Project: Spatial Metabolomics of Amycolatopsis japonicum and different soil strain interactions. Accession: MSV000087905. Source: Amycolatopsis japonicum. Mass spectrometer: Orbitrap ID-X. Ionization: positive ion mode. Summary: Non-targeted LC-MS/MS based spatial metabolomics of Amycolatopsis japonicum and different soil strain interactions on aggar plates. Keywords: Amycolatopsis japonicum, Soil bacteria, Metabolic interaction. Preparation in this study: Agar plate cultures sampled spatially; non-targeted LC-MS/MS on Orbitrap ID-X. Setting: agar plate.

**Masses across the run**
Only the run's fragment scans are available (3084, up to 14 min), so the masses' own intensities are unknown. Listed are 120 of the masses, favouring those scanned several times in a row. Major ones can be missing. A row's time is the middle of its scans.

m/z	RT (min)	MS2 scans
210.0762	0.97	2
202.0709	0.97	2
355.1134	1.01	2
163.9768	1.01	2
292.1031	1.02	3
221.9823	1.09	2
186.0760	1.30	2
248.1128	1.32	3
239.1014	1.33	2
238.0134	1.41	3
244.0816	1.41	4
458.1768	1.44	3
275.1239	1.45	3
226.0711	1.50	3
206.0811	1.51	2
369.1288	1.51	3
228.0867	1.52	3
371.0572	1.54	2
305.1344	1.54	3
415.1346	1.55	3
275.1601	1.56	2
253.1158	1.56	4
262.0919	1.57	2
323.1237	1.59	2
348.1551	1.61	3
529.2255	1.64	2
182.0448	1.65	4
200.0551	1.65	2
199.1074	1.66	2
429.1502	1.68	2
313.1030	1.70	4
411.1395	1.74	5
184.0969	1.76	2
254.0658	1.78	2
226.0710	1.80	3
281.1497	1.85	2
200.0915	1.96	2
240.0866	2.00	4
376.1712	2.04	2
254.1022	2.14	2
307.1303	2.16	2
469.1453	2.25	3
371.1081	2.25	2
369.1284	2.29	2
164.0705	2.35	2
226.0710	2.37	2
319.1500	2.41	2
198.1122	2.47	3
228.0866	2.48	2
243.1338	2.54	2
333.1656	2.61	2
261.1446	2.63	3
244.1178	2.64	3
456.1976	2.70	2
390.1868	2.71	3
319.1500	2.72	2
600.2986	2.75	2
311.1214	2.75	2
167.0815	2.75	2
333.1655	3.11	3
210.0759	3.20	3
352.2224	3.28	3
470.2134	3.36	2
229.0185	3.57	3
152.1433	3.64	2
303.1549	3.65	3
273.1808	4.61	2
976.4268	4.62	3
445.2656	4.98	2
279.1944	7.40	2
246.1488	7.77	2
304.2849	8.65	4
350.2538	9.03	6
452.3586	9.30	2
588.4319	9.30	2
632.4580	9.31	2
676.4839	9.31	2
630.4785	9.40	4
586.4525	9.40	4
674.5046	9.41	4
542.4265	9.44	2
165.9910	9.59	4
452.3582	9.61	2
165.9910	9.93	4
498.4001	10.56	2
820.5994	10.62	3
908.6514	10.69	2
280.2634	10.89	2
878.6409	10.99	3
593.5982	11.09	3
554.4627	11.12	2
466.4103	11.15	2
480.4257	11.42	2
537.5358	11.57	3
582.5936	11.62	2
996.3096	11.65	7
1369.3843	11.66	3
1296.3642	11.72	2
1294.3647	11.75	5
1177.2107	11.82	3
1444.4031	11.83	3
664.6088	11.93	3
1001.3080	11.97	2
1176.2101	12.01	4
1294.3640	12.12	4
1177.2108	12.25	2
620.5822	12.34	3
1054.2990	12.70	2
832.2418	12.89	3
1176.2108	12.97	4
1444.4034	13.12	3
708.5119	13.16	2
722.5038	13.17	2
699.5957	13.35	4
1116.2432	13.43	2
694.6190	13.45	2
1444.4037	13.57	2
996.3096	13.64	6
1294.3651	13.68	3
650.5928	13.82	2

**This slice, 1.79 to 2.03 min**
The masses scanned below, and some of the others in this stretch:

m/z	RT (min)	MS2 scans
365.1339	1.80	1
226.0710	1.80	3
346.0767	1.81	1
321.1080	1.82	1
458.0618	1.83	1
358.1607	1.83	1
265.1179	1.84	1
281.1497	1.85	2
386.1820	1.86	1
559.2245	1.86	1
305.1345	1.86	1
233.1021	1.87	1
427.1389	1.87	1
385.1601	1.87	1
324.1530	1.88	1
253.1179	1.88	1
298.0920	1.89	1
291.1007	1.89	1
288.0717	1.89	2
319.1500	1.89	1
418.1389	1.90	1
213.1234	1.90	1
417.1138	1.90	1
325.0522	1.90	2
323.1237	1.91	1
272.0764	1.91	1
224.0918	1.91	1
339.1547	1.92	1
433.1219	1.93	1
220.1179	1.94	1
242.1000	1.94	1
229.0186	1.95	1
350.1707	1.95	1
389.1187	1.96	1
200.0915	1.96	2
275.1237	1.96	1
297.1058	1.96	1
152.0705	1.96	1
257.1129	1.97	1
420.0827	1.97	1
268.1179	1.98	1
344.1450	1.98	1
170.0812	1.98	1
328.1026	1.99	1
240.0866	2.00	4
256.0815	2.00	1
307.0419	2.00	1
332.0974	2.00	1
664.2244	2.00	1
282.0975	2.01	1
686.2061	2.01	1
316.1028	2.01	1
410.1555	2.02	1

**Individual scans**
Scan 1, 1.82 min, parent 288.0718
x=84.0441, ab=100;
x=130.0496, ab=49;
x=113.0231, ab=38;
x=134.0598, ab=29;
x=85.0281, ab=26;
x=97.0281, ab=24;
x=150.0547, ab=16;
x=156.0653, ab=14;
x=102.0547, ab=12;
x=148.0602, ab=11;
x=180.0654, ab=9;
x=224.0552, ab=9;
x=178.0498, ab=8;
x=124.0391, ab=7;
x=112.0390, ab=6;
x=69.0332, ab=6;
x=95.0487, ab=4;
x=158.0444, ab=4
Likely formula C11H13NO8 ([M+H]+, ion C11H14NO8+). Likely class: Carboxylic acids and derivatives.
Peak assignments:
  69.0332 = C4H5O+
  84.0441 = C4H6NO+
  85.0281 = C4H5O2+
  95.0487 = C6H7O+ loss of C5H7NO7
  97.0281 = C5H5O2+ loss of C6H9NO6
  102.0547 = C4H8NO2+ loss of C7H6O6
  112.0390 = C5H6NO2+ loss of C6H8O6
  113.0231 = C5H5O3+ loss of C6H9NO5
  124.0391 = C6H6NO2+ loss of C5H8O6
  130.0496 = C5H8NO3+ loss of C6H6O5
  134.0598 = C8H8NO+ loss of C3H6O7
  148.0602 = C5H10NO4+ loss of C6H4O4
  150.0547 = C8H8NO2+ loss of C3H6O6
  156.0653 = C7H10NO3+ loss of C4H4O5
  178.0498 = C9H8NO3+ loss of C2H6O5
  180.0654 = C9H10NO3+ loss of C2H4O5
  224.0552 = C10H10NO5+ loss of CH2O2 + H2O

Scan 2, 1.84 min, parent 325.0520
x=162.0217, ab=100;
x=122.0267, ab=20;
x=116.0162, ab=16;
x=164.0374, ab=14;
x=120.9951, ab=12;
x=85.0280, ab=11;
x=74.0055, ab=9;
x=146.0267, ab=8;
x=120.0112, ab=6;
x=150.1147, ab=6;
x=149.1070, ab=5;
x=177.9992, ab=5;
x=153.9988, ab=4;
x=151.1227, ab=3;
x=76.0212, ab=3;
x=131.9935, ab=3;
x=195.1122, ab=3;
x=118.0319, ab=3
[M+H]+ of N,N'-Diacetyl-L-cystine (C10H16N2O6S2); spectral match. CC(=O)NC(CSSCC(NC(C)=O)C(=O)O)C(=O)O.
Peak assignments:
  74.0055 = C2H4NS+
  76.0212 = C2H6NS+
  116.0162 = C4H6NOS+
  118.0319 = C4H8NOS+
  120.0112 = C3H6NO2S+
  120.9951 = C3H5O3S+
  122.0267 = C3H8NO2S+
  146.0267 = C5H8NO2S+ loss of C5H9NO4S
  153.9988 = C3H8NO2S2+ loss of C7H9NO4
  162.0217 = C5H8NO3S+ loss of C5H9NO3S
  164.0374 = C5H10NO3S+ loss of C5H7NO3S
  177.9992 = C5H8NO2S2+ loss of C5H9NO4

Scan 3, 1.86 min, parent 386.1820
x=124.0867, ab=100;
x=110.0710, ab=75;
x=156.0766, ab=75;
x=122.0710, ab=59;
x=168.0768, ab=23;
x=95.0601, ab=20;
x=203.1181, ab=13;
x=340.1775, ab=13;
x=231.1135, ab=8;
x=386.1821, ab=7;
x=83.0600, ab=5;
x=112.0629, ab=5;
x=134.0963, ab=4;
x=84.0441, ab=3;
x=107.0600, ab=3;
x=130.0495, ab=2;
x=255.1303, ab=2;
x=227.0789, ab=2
Best ion formula, uncertain: C19H24N5O4+.
Peak assignments:
  83.0600 = C4H7N2+
  95.0601 = C5H7N2+
  110.0710 = C5H8N3+
  122.0710 = C6H8N3+
  124.0867 = C6H10N3+
  134.0963 = C9H12N+
  156.0766 = C6H10N3O2+
  168.0768 = C7H10N3O2+
  203.1181 = C12H15N2O+ loss of C7H9N3O3
  386.1821 = C19H24N5O4+ (precursor)

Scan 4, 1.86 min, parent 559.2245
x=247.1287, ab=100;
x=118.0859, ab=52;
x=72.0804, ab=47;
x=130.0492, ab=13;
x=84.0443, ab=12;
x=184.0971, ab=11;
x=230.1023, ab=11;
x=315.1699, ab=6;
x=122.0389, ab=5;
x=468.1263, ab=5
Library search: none. Candidate ion formulas, none certain: C23H35N4O12+ 0.41. Small ions: 130.0492 C5H8NO3+, 118.0859 C5H12NO2+, 84.0443 C4H6NO+, 72.0804 C4H10N+.

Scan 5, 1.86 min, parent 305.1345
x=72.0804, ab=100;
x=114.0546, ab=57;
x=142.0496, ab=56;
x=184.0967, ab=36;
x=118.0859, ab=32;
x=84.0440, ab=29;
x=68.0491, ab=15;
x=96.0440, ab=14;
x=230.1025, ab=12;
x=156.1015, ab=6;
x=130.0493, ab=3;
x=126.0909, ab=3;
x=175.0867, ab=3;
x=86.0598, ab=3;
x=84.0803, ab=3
Likely formula C12H20N2O7 ([M+H]+, ion C12H21N2O7+).
Peak assignments:
  68.0491 = C4H6N+
  72.0804 = C4H10N+
  84.0440 = C4H6NO+
  96.0440 = C5H6NO+
  114.0546 = C5H8NO2+ loss of C7H13NO5
  118.0859 = C5H12NO2+ loss of C7H9NO5
  142.0496 = C6H8NO3+ loss of C6H13NO4
  156.1015 = C8H14NO2+ loss of C4H7NO5
  184.0967 = C9H14NO3+ loss of C3H7NO4
  230.1025 = C10H16NO5+ loss of C2H5NO2
Candidates for C12H20N2O7 [M+H]+, with the chance of each:
  CC(C)C(NC(=O)CCC(NCC(=O)O)C(=O)O)C(=O)O (in silico) (0.09)
  CC(C)C(NC(=O)CNC(CCC(=O)O)C(=O)O)C(=O)O (0.04)
  none of these (0.87)

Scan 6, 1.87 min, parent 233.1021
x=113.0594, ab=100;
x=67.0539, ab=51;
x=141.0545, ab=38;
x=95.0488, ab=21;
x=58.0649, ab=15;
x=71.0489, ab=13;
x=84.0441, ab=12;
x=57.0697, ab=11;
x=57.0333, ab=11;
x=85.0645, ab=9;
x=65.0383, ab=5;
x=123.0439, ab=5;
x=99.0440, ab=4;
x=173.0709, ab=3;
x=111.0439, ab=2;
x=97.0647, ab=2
Likely formula C10H16O6 ([M+H]+, ion C10H17O6+).
Peak assignments:
  57.0333 = C3H5O+ loss of C7H12O5
  57.0697 = C4H9+ loss of C6H8O6
  65.0383 = C5H5+ loss of C5H12O6
  67.0539 = C5H7+ loss of C5H10O6
  71.0489 = C4H7O+ loss of C6H10O5
  85.0645 = C5H9O+ loss of C5H8O5
  95.0488 = C6H7O+ loss of C4H10O5
  113.0594 = C6H9O2+ loss of C4H8O4
  123.0439 = C7H7O2+
  141.0545 = C7H9O3+ loss of C3H8O3
Candidates for C10H16O6 [M+H]+, with the chance of each:
  [5-(acetyloxymethyl)-1,4-dioxan-2-yl]methyl acetate, CC(=O)OCC1COC(COC(C)=O)CO1 (0.20)
  none of these (0.80)

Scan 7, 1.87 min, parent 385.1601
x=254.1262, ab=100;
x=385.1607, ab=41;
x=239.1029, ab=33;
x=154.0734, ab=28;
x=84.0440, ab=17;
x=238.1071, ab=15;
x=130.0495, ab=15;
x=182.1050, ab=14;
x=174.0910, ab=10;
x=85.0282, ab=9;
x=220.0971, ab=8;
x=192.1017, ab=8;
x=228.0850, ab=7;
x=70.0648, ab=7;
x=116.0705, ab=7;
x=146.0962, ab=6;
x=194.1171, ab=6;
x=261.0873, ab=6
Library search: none. No formula scored well. Mass differences fit C6H10O4 to 239.1029. Small ions: 146.0962 C10H12N+, 130.0495 C5H8NO3+, 116.0705 C5H10NO2+, 85.0282 C4H5O2+, 84.0440 C4H6NO+, 70.0648 C4H8N+.

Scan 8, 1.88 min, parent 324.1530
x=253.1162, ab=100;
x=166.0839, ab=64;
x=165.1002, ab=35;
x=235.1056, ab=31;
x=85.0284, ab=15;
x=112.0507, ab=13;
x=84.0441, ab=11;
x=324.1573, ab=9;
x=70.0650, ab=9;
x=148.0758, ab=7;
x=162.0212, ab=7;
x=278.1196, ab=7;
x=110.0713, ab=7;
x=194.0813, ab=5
Likely formula C13H23N3O5 ([M+Na]+, ion C13H23N3NaO5+).
Peak assignments:
  70.0650 = C4H8N+
  84.0441 = C4H6NO+
  85.0284 = C4H5O2+
  110.0713 = C5H8N3+
  112.0507 = C4H6N3O+
  148.0758 = C9H10NO+
  165.1002 = C7H14N2NaO+ loss of C6H9NO4
  166.0839 = C7H13NNaO2+ loss of C6H10N2O3
  194.0813 = C10H12NO3+
  235.1056 = C10H16N2NaO3+ loss of C3H7NO2
  253.1162 = C10H18N2NaO4+ loss of C3H5NO
Candidates for C13H23N3O5 [M+Na]+, with the chance of each:
  (Ac)2-Lys-Ala, CC(=O)NCCCCC(NC(C)=O)C(=O)NC(C)C(=O)O (0.15)
  none of these (0.85)

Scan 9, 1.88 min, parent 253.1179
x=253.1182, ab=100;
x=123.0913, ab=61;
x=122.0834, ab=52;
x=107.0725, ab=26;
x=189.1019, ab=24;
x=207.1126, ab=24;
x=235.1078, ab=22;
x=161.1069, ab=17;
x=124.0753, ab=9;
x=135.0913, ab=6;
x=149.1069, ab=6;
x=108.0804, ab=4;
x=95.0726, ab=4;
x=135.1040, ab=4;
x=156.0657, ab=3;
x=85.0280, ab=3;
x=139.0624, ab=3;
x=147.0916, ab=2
Composition C12H17N2O4+; not identified further.
Peak assignments:
  85.0280 = C4H5O2+ loss of C8H12N2O2
  107.0725 = C7H9N+•
  108.0804 = C7H10N+ loss of C5H7NO4
  122.0834 = C7H10N2+•
  123.0913 = C7H11N2+ loss of C5H6O4
  124.0753 = C7H10NO+ loss of C5H7NO3
  135.0913 = C8H11N2+ loss of C4H6O4
  149.1069 = C9H13N2+ loss of C3H4O4
  156.0657 = C7H10NO3+ loss of C5H7NO
  161.1069 = C10H13N2+ loss of C2H4O4
  189.1019 = C11H13N2O+ loss of CH2O2 + H2O
  207.1126 = C11H15N2O2+ loss of CH2O2
  235.1078 = C12H15N2O3+ loss of H2O
  253.1182 = C12H17N2O4+ (precursor)

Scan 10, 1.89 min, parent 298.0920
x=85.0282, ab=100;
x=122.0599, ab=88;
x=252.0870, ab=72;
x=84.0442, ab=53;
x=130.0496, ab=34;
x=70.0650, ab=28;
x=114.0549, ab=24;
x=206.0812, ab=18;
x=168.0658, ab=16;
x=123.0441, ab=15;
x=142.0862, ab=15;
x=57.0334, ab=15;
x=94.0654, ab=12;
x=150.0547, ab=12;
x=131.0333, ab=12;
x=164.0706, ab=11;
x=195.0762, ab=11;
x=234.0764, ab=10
Likely formula C13H15NO7 ([M+H]+, ion C13H16NO7+).
Peak assignments:
  57.0334 = C3H5O+
  70.0650 = C4H8N+
  84.0442 = C4H6NO+
  85.0282 = C4H5O2+
  94.0654 = C6H8N+
  114.0549 = C5H8NO2+ loss of C8H8O5
  122.0599 = C7H8NO+ loss of C6H8O6
  123.0441 = C7H7O2+ loss of C6H9NO5
  130.0496 = C5H8NO3+ loss of C8H8O4
  131.0333 = C5H7O4+ loss of C8H9NO3
  142.0862 = C7H12NO2+ loss of C6H4O5
  150.0547 = C8H8NO2+ loss of C5H8O5
  164.0706 = C9H10NO2+ loss of C4H6O5
  168.0658 = C8H10NO3+ loss of C5H6O4
  206.0812 = C11H12NO3+ loss of C2H4O4
  234.0764 = C12H12NO4+ loss of CH2O2 + H2O
  252.0870 = C12H14NO5+ loss of CH2O2
Candidates for C13H15NO7 [M+H]+, with the chance of each:
  O=C(O)CCC(C(=O)O)n1c(O)c2c(c1O)C1CCC2O1 (in silico) (0.22)
  none of these (0.78)

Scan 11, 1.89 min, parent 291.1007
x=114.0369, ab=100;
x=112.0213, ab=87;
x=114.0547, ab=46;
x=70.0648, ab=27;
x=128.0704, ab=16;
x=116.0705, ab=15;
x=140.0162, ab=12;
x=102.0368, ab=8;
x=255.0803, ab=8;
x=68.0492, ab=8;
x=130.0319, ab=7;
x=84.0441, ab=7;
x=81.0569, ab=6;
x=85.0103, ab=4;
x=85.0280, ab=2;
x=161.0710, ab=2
Likely formula C11H18N2O5S ([M+H]+, ion C11H19N2O5S+).
Peak assignments:
  68.0492 = C4H6N+
  70.0648 = C4H8N+
  84.0441 = C4H6NO+
  102.0368 = C4H8NS+ loss of C7H11NO5
  112.0213 = C5H6NS+ loss of C6H13NO5
  114.0369 = C5H8NS+ loss of C6H11NO5
  114.0547 = C5H8NO2+ loss of C6H11NO3S
  116.0705 = C5H10NO2+ loss of C6H9NO3S
  128.0704 = C6H10NO2+ loss of C5H9NO3S
  130.0319 = C5H8NOS+ loss of C6H11NO4
  140.0162 = C6H6NOS+ loss of C5H13NO4
  255.0803 = C11H15N2O3S+ loss of 2 H2O

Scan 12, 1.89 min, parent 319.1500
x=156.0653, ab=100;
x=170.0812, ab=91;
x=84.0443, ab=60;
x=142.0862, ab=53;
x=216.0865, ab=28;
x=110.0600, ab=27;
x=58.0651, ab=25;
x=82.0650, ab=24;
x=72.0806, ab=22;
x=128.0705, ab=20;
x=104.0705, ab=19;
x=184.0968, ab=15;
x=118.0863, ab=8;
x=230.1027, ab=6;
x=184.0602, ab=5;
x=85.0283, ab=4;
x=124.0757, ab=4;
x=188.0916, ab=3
Likely formula C13H22N2O7 ([M+H]+, ion C13H23N2O7+).
Peak assignments:
  58.0651 = C3H8N+
  72.0806 = C4H10N+
  82.0650 = C5H8N+
  84.0443 = C4H6NO+
  104.0705 = C4H10NO2+
  110.0600 = C6H8NO+
  118.0863 = C5H12NO2+
  128.0705 = C6H10NO2+ loss of C7H13NO5
  142.0862 = C7H12NO2+ loss of C6H11NO5
  156.0653 = C7H10NO3+ loss of C6H13NO4
  170.0812 = C8H12NO3+ loss of C5H11NO4
  184.0602 = C8H10NO4+ loss of C5H13NO3
  184.0968 = C9H14NO3+ loss of C4H9NO4
  216.0865 = C9H14NO5+ loss of C4H9NO2
  230.1027 = C10H16NO5+ loss of C3H7NO2

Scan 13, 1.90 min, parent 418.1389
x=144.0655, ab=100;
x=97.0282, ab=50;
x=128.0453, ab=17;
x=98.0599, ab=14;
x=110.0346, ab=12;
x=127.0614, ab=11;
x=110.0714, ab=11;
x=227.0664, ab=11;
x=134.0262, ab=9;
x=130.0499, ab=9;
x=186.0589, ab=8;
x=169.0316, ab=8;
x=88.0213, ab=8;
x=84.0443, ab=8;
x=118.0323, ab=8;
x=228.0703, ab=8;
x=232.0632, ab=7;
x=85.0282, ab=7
Likely formula C15H23N5O7S ([M+H]+, ion C15H24N5O7S+).
Peak assignments:
  84.0443 = C4H6NO+
  85.0282 = C4H5O2+
  88.0213 = C3H6NS+
  97.0282 = C5H5O2+
  98.0599 = C5H8NO+
  110.0346 = C4H4N3O+
  110.0714 = C5H8N3+
  118.0323 = C4H8NOS+
  127.0614 = C4H7N4O+
  128.0453 = C4H6N3O2+
  130.0499 = C5H8NO3+
  134.0262 = C4H8NO2S+
  144.0655 = C6H10NO3+
  169.0316 = C8H9O2S+
  227.0664 = C9H11N2O5+ loss of C6H13N3O2S
  232.0632 = C9H14NO4S+ loss of C6H10N4O3
Candidates for C15H23N5O7S [M+H]+, with the chance of each:
  CC(=O)NC(CCSCC1OC(n2cnc(C(N)=O)c2N)C(O)C1O)C(=O)O (in silico) (0.19)
  none of these (0.81)

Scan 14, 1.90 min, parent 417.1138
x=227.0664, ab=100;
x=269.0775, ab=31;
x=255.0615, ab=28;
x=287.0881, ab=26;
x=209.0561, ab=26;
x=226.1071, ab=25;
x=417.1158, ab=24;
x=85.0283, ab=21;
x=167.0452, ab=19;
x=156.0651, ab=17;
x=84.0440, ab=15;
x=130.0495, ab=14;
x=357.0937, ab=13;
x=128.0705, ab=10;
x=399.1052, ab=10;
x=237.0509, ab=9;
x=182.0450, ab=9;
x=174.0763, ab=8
Best ion formula, uncertain: C16H21N2O11+.
Peak assignments:
  84.0440 = C4H6NO+
  85.0283 = C4H5O2+
  128.0705 = C6H10NO2+
  130.0495 = C5H8NO3+
  156.0651 = C7H10NO3+
  167.0452 = C7H7N2O3+
  174.0763 = C7H12NO4+
  182.0450 = C8H8NO4+
  209.0561 = C9H9N2O4+
  226.1071 = C11H16NO4+ loss of C5H5NO7
  227.0664 = C9H11N2O5+ loss of C7H10O6
  237.0509 = C10H9N2O5+ loss of C6H12O6
  255.0615 = C10H11N2O6+ loss of C6H10O5
  417.1158 = C16H21N2O11+ (precursor)

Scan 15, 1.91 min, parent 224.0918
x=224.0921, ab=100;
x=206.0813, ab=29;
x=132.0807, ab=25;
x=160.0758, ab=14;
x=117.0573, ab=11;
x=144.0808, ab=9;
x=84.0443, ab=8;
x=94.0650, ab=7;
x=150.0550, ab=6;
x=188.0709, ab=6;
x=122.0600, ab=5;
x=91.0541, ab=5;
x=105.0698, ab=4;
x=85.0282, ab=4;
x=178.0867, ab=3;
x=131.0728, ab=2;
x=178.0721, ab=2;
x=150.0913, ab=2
Composition C11H14NO4+; not identified further.
Peak assignments:
  84.0443 = C4H6NO+ loss of C7H8O3
  85.0282 = C4H5O2+ loss of C7H9NO2
  91.0541 = C7H7+ loss of C4H7NO4
  94.0650 = C6H8N+ loss of C5H6O4
  105.0698 = C8H9+ loss of C3H5NO4
  117.0573 = C8H7N+•
  122.0600 = C7H8NO+ loss of C4H6O3
  132.0807 = C9H10N+ loss of C2H4O4
  144.0808 = C10H10N+ loss of CH4O4
  150.0550 = C8H8NO2+ loss of C3H6O2
  150.0913 = C9H12NO+ loss of C2H2O3
  160.0758 = C10H10NO+ loss of CH2O2 + H2O
  178.0867 = C10H12NO2+ loss of CH2O2
  188.0709 = C11H10NO2+ loss of 2 H2O
  206.0813 = C11H12NO3+ loss of H2O
  224.0921 = C11H14NO4+ (precursor)

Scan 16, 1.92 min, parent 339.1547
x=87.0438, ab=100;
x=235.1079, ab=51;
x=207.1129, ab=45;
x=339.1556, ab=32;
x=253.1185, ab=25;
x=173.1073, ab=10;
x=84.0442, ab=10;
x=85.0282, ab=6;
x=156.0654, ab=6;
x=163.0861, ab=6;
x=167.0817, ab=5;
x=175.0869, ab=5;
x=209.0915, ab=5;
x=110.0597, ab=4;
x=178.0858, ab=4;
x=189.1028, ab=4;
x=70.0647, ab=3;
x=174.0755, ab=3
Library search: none. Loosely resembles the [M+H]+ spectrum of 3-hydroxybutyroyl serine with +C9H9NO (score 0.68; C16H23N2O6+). Candidate ion formulas, none certain: C16H23N2O6+ 0.66. If right, neutral C16H22N2O6, [M+H]+. If C16H23N2O6+: fragment formulas: 253.1185 C12H17N2O4+, 235.1079 C12H15N2O3+, 209.0915 C10H13N2O3+, 207.1129 C11H15N2O2+, 189.1028 C11H13N2O+, 178.0858 C10H12NO2+, 175.0869 C10H11N2O+, 173.1073 C11H13N2+, 167.0817 C8H11N2O2+, 163.0861 C9H11N2O+, 156.0654 C7H10NO3+, 110.0597 C6H8NO+, 87.0438 C4H7O2+, 85.0282 C4H5O2+, 84.0442 C4H6NO+. Mass differences fit C5H8O4 to 207.1129.

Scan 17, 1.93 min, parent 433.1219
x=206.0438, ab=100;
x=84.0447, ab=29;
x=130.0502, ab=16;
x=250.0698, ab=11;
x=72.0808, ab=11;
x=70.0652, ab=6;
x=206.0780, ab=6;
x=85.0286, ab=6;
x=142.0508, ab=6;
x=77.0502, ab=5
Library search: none. Candidate ion formulas, none certain: C18H22N2NaO9+ 0.32. Small ions: 85.0286 C4H5O2+, 84.0447 C4H6NO+, 72.0808 C4H10N+, 70.0652 C4H8N+.

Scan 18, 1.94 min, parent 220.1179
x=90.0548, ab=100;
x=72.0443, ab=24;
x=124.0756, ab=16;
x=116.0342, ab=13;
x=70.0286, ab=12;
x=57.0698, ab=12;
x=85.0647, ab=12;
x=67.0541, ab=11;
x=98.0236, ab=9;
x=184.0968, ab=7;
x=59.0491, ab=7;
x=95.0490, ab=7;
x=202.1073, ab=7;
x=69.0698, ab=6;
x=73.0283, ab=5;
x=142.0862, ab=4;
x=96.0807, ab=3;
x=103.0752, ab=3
C9H17NO5, seen as [M+H]+. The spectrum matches pantothenic acid, CC(C)(CO)C(O)C(=O)NCCC(=O)O (MSI level 2).
Peak assignments:
  57.0698 = C4H9+ loss of C5H9NO5
  59.0491 = C3H7O+ loss of C6H11NO4
  67.0541 = C5H7+ loss of C4H11NO5
  69.0698 = C5H9+ loss of C4H9NO5
  70.0286 = C3H4NO+ loss of C6H14O4
  72.0443 = C3H6NO+ loss of C6H12O4
  73.0283 = C3H5O2+ loss of C6H13NO3
  85.0647 = C5H9O+ loss of C4H9NO4
  90.0548 = C3H8NO2+ loss of C6H10O3
  95.0490 = C6H7O+
  96.0807 = C6H10N+ loss of C3H8O5
  98.0236 = C4H4NO2+
  103.0752 = C5H11O2+ loss of C4H7NO3
  116.0342 = C4H6NO3+ loss of C5H12O2
  124.0756 = C7H10NO+
  142.0862 = C7H12NO2+ loss of C2H6O3
  184.0968 = C9H14NO3+ loss of 2 H2O
  202.1073 = C9H16NO4+ loss of H2O

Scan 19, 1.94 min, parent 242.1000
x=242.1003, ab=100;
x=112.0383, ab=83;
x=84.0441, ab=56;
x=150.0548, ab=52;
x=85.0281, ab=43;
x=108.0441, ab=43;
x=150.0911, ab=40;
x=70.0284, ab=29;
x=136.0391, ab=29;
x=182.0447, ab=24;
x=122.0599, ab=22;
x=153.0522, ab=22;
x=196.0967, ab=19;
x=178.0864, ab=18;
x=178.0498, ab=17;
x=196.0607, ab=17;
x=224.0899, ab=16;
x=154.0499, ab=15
Appears at about the same time as scan 18, and the two masses fit one molecule, C9H17NO5, as [M+H]+ there and [M+Na]+ here. [M+Na]+ of C9H17NO5, probably pantothenic acid, CC(C)(CO)C(O)C(=O)NCCC(=O)O. This scan alone may not settle the call.
Peak assignments:
  70.0284 = C3H4NO+ loss of C6H13NaO4
  84.0441 = C4H6NO+ loss of C5H11NaO4
  85.0281 = C4H5O2+ loss of C5H12NNaO3
  108.0441 = C6H6NO+
  112.0383 = C5H6NO2+
  122.0599 = C7H8NO+
  136.0391 = C7H6NO2+
  150.0548 = C8H8NO2+
  150.0911 = C9H12NO+
  153.0522 = C6H10NaO3+ loss of C3H7NO2
  154.0499 = C7H8NO3+
  224.0899 = C9H15NNaO4+ loss of H2O
  242.1003 = C9H17NNaO5+ (precursor)
Candidates for C9H17NO5 [M+Na]+, with the chance of each:
  pantothenic acid, CC(C)(CO)C(O)C(=O)NCCC(=O)O (0.74)
  none of these (0.26)

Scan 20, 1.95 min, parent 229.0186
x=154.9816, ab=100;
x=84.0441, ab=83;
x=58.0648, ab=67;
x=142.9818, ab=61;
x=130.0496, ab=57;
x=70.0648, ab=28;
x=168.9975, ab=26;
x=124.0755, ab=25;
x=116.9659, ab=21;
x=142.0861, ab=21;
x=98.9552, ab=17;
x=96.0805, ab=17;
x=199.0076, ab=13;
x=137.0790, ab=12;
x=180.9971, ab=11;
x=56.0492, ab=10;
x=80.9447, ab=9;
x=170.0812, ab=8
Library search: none. No formula scored well. Mass differences fit CH2O to 199.0076, C2H4O2 to 168.9975.

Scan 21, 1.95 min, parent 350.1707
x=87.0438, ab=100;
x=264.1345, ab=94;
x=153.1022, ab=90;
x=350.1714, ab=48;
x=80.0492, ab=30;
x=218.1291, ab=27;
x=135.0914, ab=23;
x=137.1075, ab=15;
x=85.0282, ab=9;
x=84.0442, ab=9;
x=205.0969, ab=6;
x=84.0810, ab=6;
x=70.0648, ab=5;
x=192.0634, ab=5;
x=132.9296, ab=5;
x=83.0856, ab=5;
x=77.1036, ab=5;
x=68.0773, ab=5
Best ion formula, uncertain: C17H24N3O5+. This ion alone may not settle the call.
Peak assignments:
  70.0648 = C4H8N+
  80.0492 = C5H6N+
  83.0856 = C6H11+
  84.0442 = C4H6NO+
  84.0810 = C5H10N+
  85.0282 = C4H5O2+
  87.0438 = C4H7O2+
  135.0914 = C8H11N2+
  137.1075 = C8H13N2+
  153.1022 = C8H13N2O+ loss of C9H11NO4
  205.0969 = C11H13N2O2+ loss of C6H11NO3
  218.1291 = C12H16N3O+ loss of C5H8O4
  264.1345 = C13H18N3O3+ loss of C4H6O2
  350.1714 = C17H24N3O5+ (precursor)

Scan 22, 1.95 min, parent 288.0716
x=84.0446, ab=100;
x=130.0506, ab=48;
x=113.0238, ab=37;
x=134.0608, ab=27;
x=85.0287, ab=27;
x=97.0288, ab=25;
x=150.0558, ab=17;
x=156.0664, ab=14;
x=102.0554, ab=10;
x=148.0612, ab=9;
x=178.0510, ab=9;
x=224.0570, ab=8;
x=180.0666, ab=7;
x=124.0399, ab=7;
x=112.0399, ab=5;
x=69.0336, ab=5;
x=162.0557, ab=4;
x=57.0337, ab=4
Likely formula C11H13NO8 ([M+H]+, ion C11H14NO8+).
Peak assignments:
  69.0336 = C4H5O+
  84.0446 = C4H6NO+
  85.0287 = C4H5O2+
  97.0288 = C5H5O2+ loss of C6H9NO6
  102.0554 = C4H8NO2+ loss of C7H6O6
  112.0399 = C5H6NO2+ loss of C6H8O6
  113.0238 = C5H5O3+ loss of C6H9NO5
  124.0399 = C6H6NO2+ loss of C5H8O6
  130.0506 = C5H8NO3+ loss of C6H6O5
  134.0608 = C8H8NO+ loss of C3H6O7

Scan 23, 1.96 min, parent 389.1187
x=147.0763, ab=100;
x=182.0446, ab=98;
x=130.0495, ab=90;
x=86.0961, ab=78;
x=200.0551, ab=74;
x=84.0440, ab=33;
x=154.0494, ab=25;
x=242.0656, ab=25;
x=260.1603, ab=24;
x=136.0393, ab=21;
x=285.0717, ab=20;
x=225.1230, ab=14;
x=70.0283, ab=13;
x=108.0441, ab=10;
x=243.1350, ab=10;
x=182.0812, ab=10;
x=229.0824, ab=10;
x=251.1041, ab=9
Likely formula C15H20N2O10 ([M+H]+, ion C15H21N2O10+).
Peak assignments:
  70.0283 = C3H4NO+
  84.0440 = C4H6NO+
  86.0961 = C5H12N+
  108.0441 = C6H6NO+
  130.0495 = C5H8NO3+
  136.0393 = C7H6NO2+
  147.0763 = C5H11N2O3+
  154.0494 = C7H8NO3+
  182.0446 = C8H8NO4+
  182.0812 = C9H12NO3+
  200.0551 = C8H10NO5+ loss of C7H11NO5
  225.1230 = C11H17N2O3+ loss of C4H4O7
  229.0824 = C9H13N2O5+ loss of C6H8O5
  242.0656 = C10H12NO6+ loss of C5H9NO4
  285.0717 = C11H13N2O7+ loss of C4H8O3

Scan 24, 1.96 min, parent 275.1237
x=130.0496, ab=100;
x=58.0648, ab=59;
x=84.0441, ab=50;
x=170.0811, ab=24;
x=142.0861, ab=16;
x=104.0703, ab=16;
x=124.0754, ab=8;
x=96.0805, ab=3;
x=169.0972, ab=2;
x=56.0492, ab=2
Likely formula C11H18N2O6 ([M+H]+, ion C11H19N2O6+).
Peak assignments:
  58.0648 = C3H8N+
  84.0441 = C4H6NO+ loss of C7H13NO5
  104.0703 = C4H10NO2+ loss of C7H9NO4
  124.0754 = C7H10NO+ loss of C4H9NO5
  130.0496 = C5H8NO3+ loss of C6H11NO3
  142.0861 = C7H12NO2+ loss of C4H7NO4
  170.0811 = C8H12NO3+ loss of C3H7NO3
Candidates for C11H18N2O6 [M+H]+, with the chance of each:
  CCC(NC(=O)CCC(NC(C)=O)C(=O)O)C(=O)O (in silico) (0.22)
  none of these (0.78)

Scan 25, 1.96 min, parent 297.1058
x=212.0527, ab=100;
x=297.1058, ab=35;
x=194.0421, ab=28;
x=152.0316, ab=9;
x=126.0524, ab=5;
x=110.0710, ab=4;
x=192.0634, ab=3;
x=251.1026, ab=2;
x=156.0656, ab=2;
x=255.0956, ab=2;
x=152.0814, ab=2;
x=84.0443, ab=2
Appears at about the same time as scan 24, and together they fit one molecule, C11H18N2O6, as [M+H]+ there and [M+Na]+ here. So this ion is probably C11H18N2NaO6+.
Peak assignments:
  126.0524 = C4H9NNaO2+ loss of C7H9NO4
  152.0316 = C5H7NNaO3+ loss of C6H11NO3
  194.0421 = C7H9NNaO4+ loss of C4H9NO2
  212.0527 = C7H11NNaO5+ loss of C4H7NO
  297.1058 = C11H18N2NaO6+ (precursor)

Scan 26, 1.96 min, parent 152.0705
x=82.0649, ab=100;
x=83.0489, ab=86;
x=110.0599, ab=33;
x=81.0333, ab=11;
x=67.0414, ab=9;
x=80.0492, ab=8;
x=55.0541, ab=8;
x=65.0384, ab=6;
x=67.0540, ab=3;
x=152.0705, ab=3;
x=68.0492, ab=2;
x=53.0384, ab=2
Composition C8H10NO2+; not identified further. Likely class: Furans.
Peak assignments:
  55.0541 = C4H7+ loss of C4H3NO2
  65.0384 = C5H5+ loss of C3H5NO2
  80.0492 = C5H6N+ loss of C3H4O2
  81.0333 = C5H5O+ loss of C3H5NO
  82.0649 = C5H8N+ loss of C3H2O2
  83.0489 = C5H7O+ loss of C3H3NO
  110.0599 = C6H8NO+ loss of C2H2O
  152.0705 = C8H10NO2+ (precursor)

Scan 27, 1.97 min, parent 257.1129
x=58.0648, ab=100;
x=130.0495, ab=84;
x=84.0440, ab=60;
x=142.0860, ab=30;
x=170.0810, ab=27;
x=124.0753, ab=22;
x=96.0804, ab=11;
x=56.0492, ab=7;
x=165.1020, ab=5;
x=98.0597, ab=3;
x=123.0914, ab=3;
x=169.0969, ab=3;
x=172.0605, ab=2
Comes out with scan 24, and the two masses fit one molecule, C11H18N2O6, as [M+H]+ there and [M+H-H2O]+ here. The ion is then C11H17N2O5+.
Peak assignments:
  56.0492 = C3H6N+
  58.0648 = C3H8N+ loss of C8H9NO5
  84.0440 = C4H6NO+ loss of C7H11NO4
  96.0804 = C6H10N+ loss of C5H7NO5
  124.0753 = C7H10NO+ loss of C4H7NO4
  130.0495 = C5H8NO3+ loss of C6H9NO2
  142.0860 = C7H12NO2+ loss of C4H5NO3
  165.1020 = C9H13N2O+ loss of C2H4O4
  170.0810 = C8H12NO3+ loss of C3H5NO2

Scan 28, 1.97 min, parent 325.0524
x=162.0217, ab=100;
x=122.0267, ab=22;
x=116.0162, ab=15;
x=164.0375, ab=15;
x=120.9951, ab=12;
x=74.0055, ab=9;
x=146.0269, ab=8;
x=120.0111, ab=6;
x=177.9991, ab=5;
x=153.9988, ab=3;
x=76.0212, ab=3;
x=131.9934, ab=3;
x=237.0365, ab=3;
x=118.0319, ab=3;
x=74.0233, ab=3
Neutral formula C10H16N2O6S2 ([M+H]+); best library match N,N'-Diacetyl-L-cystine, SMILES S(CC(NC(C)=O)C(=O)O)SCC(NC(C)=O)C(=O)O.
Peak assignments:
  74.0055 = C2H4NS+
  74.0233 = C2H4NO2+
  76.0212 = C2H6NS+
  116.0162 = C4H6NOS+
  118.0319 = C4H8NOS+
  120.0111 = C3H6NO2S+
  120.9951 = C3H5O3S+
  122.0267 = C3H8NO2S+
  146.0269 = C5H8NO2S+ loss of C5H9NO4S
  153.9988 = C3H8NO2S2+ loss of C7H9NO4
  162.0217 = C5H8NO3S+ loss of C5H9NO3S
  164.0375 = C5H10NO3S+ loss of C5H7NO3S
  177.9991 = C5H8NO2S2+ loss of C5H9NO4
  237.0365 = C7H13N2O3S2+ loss of C3H4O3

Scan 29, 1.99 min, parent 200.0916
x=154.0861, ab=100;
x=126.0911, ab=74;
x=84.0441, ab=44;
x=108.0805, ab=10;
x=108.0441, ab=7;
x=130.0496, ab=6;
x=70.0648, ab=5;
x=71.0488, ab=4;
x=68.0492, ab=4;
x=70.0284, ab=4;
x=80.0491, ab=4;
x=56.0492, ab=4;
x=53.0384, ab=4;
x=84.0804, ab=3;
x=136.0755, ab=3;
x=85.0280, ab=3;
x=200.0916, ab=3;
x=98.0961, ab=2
Composition C9H14NO4+; not identified further.
Peak assignments:
  70.0648 = C4H8N+ loss of C5H6O4
  71.0488 = C4H7O+ loss of C5H7NO3
  84.0441 = C4H6NO+ loss of C5H8O3
  108.0441 = C6H6NO+ loss of C3H8O3
  108.0805 = C7H10N+ loss of C2H4O4
  126.0911 = C7H12NO+ loss of C2H2O3
  130.0496 = C5H8NO3+ loss of C4H6O
  154.0861 = C8H12NO2+ loss of CH2O2
  200.0916 = C9H14NO4+ (precursor)

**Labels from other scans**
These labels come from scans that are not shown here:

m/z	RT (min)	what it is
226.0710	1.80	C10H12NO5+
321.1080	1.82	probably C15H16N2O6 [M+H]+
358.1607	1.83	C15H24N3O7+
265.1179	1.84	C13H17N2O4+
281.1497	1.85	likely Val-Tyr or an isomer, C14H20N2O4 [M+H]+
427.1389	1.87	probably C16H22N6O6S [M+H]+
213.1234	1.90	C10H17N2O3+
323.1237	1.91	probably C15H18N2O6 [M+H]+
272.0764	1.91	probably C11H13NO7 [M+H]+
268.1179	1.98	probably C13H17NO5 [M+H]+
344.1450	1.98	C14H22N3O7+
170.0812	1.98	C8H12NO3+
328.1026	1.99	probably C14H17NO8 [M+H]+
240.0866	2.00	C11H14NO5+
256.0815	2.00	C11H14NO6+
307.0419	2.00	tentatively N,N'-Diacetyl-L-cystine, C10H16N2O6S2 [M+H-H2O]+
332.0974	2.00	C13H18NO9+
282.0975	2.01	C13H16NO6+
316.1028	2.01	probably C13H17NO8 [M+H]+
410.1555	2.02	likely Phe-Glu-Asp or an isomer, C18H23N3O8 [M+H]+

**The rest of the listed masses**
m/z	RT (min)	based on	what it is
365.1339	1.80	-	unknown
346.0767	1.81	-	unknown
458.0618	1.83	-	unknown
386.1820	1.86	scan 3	tentatively C19H24N5O4+
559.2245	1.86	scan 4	unknown
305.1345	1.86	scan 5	probably C12H20N2O7 [M+H]+
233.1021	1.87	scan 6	probably C10H16O6 [M+H]+
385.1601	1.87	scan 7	unknown
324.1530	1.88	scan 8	probably C13H23N3O5 [M+Na]+
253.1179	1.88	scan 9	C12H17N2O4+
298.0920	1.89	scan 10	probably C13H15NO7 [M+H]+
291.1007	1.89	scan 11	probably C11H18N2O5S [M+H]+
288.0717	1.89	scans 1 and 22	probably C11H13NO8 [M+H]+
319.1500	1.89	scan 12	probably C13H22N2O7 [M+H]+
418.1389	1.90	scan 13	probably C15H23N5O7S [M+H]+
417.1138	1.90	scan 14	tentatively C16H21N2O11+
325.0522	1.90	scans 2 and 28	putatively N,N'-Diacetyl-L-cystine, C10H16N2O6S2 [M+H]+
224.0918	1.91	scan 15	C11H14NO4+
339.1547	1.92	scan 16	unknown
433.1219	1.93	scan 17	unknown
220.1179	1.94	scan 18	putatively pantothenic acid, C9H17NO5 [M+H]+
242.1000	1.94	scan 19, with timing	probably [M+Na]+ of the molecule that gives 220.1179 (putatively pantothenic acid)
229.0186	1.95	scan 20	unknown
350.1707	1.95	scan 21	tentatively C17H24N3O5+
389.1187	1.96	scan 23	probably C15H20N2O10 [M+H]+
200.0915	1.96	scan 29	C9H14NO4+
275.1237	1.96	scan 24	probably C11H18N2O6 [M+H]+
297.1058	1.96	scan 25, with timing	probably [M+Na]+ of the molecule that gives 275.1237 (C11H18N2O6)
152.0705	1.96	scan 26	C8H10NO2+
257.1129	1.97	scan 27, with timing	probably [M+H-H2O]+ of the molecule that gives 275.1237 (C11H18N2O6)
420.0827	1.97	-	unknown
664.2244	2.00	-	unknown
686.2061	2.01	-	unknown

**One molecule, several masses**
- At 1.94 min, 2 masses probably come from one molecule, putatively pantothenic acid (C9H17NO5): 220.1179 [M+H]+ and 242.1000 [M+Na]+.
- At 1.96 min, 3 masses probably come from one molecule, C11H18N2O6: 275.1237 [M+H]+, 297.1058 [M+Na]+ and 257.1129 [M+H-H2O]+.